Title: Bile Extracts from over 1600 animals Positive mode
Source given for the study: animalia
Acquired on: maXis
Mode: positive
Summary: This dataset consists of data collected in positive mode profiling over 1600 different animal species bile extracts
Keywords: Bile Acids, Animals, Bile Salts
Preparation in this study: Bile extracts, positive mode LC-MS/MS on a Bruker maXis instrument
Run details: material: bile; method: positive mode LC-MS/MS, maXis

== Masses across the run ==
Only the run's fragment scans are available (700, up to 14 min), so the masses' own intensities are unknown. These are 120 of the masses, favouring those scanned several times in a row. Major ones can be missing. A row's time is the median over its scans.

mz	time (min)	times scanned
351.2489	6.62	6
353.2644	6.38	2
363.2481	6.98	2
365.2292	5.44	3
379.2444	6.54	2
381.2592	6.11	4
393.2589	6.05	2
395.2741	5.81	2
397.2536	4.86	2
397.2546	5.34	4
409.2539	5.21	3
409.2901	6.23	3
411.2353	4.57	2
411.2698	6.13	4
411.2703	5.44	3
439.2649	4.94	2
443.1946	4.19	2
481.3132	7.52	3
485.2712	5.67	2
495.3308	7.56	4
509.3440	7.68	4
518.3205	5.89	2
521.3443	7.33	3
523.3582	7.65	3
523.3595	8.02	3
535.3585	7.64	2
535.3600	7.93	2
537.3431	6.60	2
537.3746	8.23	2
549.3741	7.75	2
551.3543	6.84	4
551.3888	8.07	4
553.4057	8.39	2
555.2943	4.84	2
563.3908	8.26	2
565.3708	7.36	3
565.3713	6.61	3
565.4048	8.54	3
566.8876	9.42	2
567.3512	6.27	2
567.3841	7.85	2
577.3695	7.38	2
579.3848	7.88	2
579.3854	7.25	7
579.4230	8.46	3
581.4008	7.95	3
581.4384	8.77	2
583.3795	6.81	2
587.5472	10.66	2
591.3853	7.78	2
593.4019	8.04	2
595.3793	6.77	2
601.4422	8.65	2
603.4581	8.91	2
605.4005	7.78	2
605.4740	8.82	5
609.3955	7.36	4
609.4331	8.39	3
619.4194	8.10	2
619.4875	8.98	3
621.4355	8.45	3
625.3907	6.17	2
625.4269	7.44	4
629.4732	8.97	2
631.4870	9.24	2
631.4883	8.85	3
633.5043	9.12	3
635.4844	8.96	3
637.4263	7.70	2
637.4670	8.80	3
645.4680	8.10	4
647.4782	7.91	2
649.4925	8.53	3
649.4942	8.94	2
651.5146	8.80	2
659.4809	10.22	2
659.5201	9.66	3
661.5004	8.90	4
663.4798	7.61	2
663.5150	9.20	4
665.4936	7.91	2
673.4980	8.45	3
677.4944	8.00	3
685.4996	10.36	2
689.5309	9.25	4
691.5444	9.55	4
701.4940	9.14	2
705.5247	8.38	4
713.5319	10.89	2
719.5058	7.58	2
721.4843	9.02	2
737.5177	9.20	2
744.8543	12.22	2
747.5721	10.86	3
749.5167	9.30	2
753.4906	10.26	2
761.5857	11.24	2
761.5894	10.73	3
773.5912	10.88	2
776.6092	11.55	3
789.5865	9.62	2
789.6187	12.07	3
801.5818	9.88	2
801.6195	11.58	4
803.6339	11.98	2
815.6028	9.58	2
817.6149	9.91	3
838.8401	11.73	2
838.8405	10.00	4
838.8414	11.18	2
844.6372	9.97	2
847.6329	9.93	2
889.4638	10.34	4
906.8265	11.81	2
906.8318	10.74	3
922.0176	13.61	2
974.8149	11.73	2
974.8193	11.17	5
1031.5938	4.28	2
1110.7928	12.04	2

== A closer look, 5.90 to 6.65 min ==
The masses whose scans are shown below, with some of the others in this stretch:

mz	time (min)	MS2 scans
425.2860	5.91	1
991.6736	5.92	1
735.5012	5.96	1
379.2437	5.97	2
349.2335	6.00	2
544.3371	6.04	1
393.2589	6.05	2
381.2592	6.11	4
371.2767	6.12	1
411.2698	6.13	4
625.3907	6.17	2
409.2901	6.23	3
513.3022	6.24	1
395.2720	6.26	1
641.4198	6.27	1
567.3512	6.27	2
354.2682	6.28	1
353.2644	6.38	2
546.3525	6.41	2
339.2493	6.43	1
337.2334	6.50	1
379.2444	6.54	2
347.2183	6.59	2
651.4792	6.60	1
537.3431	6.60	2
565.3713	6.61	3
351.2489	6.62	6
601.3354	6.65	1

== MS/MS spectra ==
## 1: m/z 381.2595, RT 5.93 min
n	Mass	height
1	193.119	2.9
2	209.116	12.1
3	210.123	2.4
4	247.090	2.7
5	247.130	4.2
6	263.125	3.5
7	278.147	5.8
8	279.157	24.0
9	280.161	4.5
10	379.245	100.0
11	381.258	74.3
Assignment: Formula: undetermined. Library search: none.

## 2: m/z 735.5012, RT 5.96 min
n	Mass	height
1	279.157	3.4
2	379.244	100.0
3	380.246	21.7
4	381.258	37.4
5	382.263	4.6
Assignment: Tentative formulas, best first: C42H71O10+, score 0.22. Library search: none.

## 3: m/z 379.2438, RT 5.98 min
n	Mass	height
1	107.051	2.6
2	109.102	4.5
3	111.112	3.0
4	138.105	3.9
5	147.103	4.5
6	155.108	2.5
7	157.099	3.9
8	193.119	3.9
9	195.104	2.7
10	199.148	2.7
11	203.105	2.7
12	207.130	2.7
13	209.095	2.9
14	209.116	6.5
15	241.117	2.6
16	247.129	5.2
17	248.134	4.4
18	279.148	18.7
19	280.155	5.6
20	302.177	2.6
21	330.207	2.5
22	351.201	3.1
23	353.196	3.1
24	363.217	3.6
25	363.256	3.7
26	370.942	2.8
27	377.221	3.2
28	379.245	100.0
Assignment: Ion formula probably C20H36NaO5+. Another ion of the same compound would help confirm this.

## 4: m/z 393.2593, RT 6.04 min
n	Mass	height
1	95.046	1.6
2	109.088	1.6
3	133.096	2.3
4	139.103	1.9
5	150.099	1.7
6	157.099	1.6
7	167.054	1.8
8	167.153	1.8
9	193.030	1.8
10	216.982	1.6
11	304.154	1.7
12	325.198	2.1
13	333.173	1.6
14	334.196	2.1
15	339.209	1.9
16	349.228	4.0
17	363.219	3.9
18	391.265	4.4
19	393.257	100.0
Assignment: Ion formula probably C21H38NaO5+. Another ion of the same compound would help confirm this.

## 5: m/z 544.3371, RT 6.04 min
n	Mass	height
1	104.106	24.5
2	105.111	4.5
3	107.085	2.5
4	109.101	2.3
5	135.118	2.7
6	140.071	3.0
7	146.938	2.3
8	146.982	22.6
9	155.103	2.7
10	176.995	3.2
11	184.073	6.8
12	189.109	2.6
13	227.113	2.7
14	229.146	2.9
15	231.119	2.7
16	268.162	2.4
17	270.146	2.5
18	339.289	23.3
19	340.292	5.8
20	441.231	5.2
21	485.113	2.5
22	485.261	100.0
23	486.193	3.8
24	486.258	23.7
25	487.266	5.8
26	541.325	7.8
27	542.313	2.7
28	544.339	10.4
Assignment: Ion C26H52NNaO7P+, likely [M+Na]+ of C26H52NO7P; structure open. Estimated probability 0.91.
Assigned peaks:
104.106 C5H14NO+
146.982 C2H5NaO4P+
485.261 C23H43NaO7P+ (C3H9N lost)
486.258 C22H42NNaO7P+ (C4H10 lost)
544.339 C26H52NNaO7P+ precursor

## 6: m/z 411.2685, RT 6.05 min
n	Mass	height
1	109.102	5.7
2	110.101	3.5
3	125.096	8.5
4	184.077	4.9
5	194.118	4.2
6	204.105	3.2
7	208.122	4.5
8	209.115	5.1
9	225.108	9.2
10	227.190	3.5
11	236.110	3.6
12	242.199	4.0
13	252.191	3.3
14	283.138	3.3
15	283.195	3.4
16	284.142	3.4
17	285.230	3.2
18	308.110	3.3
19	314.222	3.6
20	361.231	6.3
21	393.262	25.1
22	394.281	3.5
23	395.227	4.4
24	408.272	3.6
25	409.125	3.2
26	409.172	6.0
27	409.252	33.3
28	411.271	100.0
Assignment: By mass alone: 109.102 C8H13+. Tentative formulas, best first: C18H39N2O8+, score 0.22. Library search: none.

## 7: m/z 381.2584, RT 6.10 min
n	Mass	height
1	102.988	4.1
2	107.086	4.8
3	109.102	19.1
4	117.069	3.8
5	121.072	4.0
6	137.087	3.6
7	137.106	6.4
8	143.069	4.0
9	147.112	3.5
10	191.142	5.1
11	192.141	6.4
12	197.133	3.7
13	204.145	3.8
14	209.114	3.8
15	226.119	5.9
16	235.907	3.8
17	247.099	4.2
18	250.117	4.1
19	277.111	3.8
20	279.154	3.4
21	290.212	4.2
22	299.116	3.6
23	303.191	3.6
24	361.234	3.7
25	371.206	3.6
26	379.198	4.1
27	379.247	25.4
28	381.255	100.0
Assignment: By mass alone: 109.102 C8H13+, 107.086 C8H11+. Formula: undetermined. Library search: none.

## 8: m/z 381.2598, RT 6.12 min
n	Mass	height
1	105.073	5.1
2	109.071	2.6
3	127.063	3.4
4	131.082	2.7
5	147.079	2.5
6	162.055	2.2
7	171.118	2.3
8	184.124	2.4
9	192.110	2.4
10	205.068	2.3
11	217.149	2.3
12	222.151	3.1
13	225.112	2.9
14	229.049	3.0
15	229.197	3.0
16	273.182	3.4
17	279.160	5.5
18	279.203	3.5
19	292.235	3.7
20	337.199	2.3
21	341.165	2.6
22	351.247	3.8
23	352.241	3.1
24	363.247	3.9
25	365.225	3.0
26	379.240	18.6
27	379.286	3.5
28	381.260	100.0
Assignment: Mass differences fit CH2O to 351.247. Formula: undetermined. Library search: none.

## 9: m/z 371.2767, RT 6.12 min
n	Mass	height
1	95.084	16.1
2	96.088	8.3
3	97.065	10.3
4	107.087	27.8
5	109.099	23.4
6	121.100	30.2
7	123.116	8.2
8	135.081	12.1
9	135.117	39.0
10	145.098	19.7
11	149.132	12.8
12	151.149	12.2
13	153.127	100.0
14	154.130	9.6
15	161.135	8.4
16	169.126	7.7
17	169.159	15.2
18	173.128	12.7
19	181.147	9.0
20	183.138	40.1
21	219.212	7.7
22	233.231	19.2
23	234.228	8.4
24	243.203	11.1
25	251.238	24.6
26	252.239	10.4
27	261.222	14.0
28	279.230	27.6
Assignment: Ion formula probably C21H39O5+. Estimated probability 0.73.
Assigned peaks:
95.084 C7H11+
97.065 C6H9O+
121.100 C9H13+
123.116 C9H15+
135.081 C9H11O+
135.117 C10H15+
149.132 C11H17+
151.149 C11H19+
153.127 C10H17O+
169.159 C11H21O+
183.138 C11H19O2+
219.212 C16H27+
251.238 C17H31O+
261.222 C18H29O+
279.230 C18H31O2+ (C3H8O3 lost)

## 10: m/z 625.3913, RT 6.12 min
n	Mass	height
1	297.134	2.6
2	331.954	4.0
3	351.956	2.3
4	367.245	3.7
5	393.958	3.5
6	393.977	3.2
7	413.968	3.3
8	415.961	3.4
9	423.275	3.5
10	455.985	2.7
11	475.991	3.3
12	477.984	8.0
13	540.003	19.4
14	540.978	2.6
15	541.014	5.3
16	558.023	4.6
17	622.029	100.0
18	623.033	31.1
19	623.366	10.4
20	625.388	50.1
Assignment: Ion formula probably C30H59NO10P+. The selected precursor is its M+1 isotope peak.

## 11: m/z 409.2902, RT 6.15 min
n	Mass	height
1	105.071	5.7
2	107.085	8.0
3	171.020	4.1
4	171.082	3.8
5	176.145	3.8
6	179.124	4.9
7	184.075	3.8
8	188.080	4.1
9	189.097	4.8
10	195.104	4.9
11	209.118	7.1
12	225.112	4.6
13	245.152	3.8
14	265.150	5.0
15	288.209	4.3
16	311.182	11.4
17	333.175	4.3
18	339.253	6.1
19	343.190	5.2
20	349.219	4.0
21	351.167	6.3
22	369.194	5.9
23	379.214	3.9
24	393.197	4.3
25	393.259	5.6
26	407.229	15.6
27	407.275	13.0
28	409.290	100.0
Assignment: Ion formula probably C24H41O5+. Another ion of the same compound would help confirm this.

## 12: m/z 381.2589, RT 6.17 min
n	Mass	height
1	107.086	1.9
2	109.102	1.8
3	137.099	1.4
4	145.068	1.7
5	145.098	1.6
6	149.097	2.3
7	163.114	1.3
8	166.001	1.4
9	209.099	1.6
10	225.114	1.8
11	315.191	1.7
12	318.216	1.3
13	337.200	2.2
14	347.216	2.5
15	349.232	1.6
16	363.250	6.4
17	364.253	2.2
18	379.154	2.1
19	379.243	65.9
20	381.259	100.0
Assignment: Tentative formulas, best first: C18H41N2O2S2+, score 0.26. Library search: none.

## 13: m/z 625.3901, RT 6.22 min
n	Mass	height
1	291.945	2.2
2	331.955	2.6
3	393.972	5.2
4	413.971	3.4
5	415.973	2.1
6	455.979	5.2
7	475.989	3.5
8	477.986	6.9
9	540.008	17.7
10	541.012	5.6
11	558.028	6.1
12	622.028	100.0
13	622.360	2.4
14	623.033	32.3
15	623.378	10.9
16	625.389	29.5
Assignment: Ion formula probably C30H59NO10P+. The selected precursor is its M+1 isotope peak.

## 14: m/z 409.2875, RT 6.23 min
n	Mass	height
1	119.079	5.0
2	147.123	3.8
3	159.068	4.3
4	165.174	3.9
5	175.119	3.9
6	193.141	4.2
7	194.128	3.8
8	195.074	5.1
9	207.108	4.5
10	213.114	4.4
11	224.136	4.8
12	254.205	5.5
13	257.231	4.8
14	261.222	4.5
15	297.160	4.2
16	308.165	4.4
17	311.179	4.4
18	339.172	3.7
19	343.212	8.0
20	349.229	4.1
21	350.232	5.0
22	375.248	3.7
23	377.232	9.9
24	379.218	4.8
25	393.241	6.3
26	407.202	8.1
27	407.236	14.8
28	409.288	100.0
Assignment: Ion formula probably C26H37N2O2+. A better scan would help confirm this.

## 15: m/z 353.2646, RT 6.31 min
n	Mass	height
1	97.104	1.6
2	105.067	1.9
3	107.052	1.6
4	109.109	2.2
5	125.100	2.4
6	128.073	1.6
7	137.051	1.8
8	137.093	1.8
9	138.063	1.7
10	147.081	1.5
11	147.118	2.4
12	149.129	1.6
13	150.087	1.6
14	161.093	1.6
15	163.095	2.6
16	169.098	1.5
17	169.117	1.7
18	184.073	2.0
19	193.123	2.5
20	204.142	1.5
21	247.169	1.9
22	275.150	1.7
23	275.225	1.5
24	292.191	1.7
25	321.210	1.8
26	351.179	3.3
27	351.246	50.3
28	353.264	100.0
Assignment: Ion formula probably C21H37O4+. A better scan would help confirm this.

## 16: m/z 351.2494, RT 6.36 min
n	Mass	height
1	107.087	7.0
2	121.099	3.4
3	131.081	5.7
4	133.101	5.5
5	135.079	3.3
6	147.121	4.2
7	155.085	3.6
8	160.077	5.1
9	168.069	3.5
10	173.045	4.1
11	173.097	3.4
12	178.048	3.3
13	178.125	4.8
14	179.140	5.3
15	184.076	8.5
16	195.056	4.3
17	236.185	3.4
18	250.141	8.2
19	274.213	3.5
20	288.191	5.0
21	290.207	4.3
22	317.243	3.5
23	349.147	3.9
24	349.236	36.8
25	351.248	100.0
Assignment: By mass alone: 133.101 C10H13+, 107.087 C8H11+. Formula: undetermined. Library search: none.

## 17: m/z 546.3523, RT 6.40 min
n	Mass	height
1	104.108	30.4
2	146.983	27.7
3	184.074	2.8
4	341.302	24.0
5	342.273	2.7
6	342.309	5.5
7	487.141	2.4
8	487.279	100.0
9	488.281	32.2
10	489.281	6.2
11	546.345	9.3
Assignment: Tentatively the lipid LPC 18:0 (C26H54NO7P, [M+Na]+). Estimated probability 0.54.
Assigned peaks:
104.108 C5H14NO+
341.302 C21H41O3+
487.279 C23H45NaO7P+ (C3H9N lost)

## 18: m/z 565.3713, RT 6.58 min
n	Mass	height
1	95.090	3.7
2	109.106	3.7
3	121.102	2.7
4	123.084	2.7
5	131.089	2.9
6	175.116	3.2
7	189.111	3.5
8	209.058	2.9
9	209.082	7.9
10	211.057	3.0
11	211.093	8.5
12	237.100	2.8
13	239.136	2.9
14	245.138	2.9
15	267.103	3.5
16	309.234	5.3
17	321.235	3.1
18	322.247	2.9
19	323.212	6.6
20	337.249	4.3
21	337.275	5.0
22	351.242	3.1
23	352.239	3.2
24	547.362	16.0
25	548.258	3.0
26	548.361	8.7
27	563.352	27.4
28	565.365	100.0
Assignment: Ion formula C30H54NaO8+; adduct and structure open. Another ion of the same compound would help confirm this.

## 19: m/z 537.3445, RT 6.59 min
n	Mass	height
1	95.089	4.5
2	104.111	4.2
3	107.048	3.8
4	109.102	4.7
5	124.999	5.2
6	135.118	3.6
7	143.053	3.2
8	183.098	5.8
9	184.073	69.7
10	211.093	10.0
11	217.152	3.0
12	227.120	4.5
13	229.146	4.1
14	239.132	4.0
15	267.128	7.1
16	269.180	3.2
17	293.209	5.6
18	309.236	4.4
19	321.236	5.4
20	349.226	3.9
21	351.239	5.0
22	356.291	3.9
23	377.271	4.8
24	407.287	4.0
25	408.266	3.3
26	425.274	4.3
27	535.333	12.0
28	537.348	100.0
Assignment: By mass alone: 135.118 C10H15+, 109.102 C8H13+. Formula: undetermined. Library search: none.

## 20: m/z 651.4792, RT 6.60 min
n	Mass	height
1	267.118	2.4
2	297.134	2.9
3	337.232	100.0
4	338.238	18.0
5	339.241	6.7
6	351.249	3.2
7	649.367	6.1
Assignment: Ion formula probably C33H67N2O10+. Another ion of the same compound would help confirm this. Estimated probability 0.83.
Assigned peaks:
337.232 C15H33N2O6+

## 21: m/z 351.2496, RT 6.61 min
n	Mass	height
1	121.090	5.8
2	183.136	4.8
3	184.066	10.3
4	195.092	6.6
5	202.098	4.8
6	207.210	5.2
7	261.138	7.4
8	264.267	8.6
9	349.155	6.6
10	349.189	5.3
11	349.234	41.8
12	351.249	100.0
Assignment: Ion formula C19H36NaO4+; adduct and structure open. Another ion of the same compound would help confirm this.

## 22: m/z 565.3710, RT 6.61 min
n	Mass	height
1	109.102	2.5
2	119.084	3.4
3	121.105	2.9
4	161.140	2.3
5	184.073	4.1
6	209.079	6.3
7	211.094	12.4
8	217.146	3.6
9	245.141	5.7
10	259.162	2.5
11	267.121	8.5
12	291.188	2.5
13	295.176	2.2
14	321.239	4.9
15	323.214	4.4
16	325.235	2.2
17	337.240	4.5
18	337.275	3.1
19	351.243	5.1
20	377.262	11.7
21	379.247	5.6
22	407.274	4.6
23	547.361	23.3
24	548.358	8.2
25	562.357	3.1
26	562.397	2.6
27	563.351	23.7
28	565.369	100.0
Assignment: Ion C30H54NaO8+, likely [M+Na]+ of C30H54O8; structure open. Another ion of the same compound would help confirm this. Estimated probability 0.85.
Assigned peaks:
109.102 C8H13+
211.094 C9H16NaO4+
295.176 C13H27O7+
321.239 C18H34NaO3+
337.275 C21H37O3+
377.262 C21H38NaO4+
407.274 C22H40NaO5+
547.361 C30H52NaO7+ (H2O lost)
565.369 C30H54NaO8+ precursor

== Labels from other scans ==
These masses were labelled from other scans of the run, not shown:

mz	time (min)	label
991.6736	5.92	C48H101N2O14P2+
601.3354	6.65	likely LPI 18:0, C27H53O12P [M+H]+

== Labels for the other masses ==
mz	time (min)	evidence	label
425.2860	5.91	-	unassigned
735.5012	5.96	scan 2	unassigned
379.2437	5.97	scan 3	tentatively C20H36NaO5+
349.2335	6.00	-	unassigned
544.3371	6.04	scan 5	probably C26H52NO7P [M+Na]+
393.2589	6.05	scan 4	tentatively C21H38NaO5+
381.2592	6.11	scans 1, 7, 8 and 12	unassigned
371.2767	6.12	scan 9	tentatively C21H39O5+
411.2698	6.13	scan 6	unassigned
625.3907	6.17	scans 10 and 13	perhaps an isotope peak of C30H59NO10P+
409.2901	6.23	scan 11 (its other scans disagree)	tentatively C24H41O5+
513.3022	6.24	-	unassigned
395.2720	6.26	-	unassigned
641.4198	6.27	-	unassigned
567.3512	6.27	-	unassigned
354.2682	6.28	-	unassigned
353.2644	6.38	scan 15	tentatively C21H37O4+
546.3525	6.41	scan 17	tentatively LPC 18:0, C26H54NO7P [M+Na]+
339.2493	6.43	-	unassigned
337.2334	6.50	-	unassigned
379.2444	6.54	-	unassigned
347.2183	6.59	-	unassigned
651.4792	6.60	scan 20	tentatively C33H67N2O10+
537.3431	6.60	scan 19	unassigned
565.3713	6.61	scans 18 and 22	probably C30H54O8 [M+Na]+
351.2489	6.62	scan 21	probably C19H36NaO4+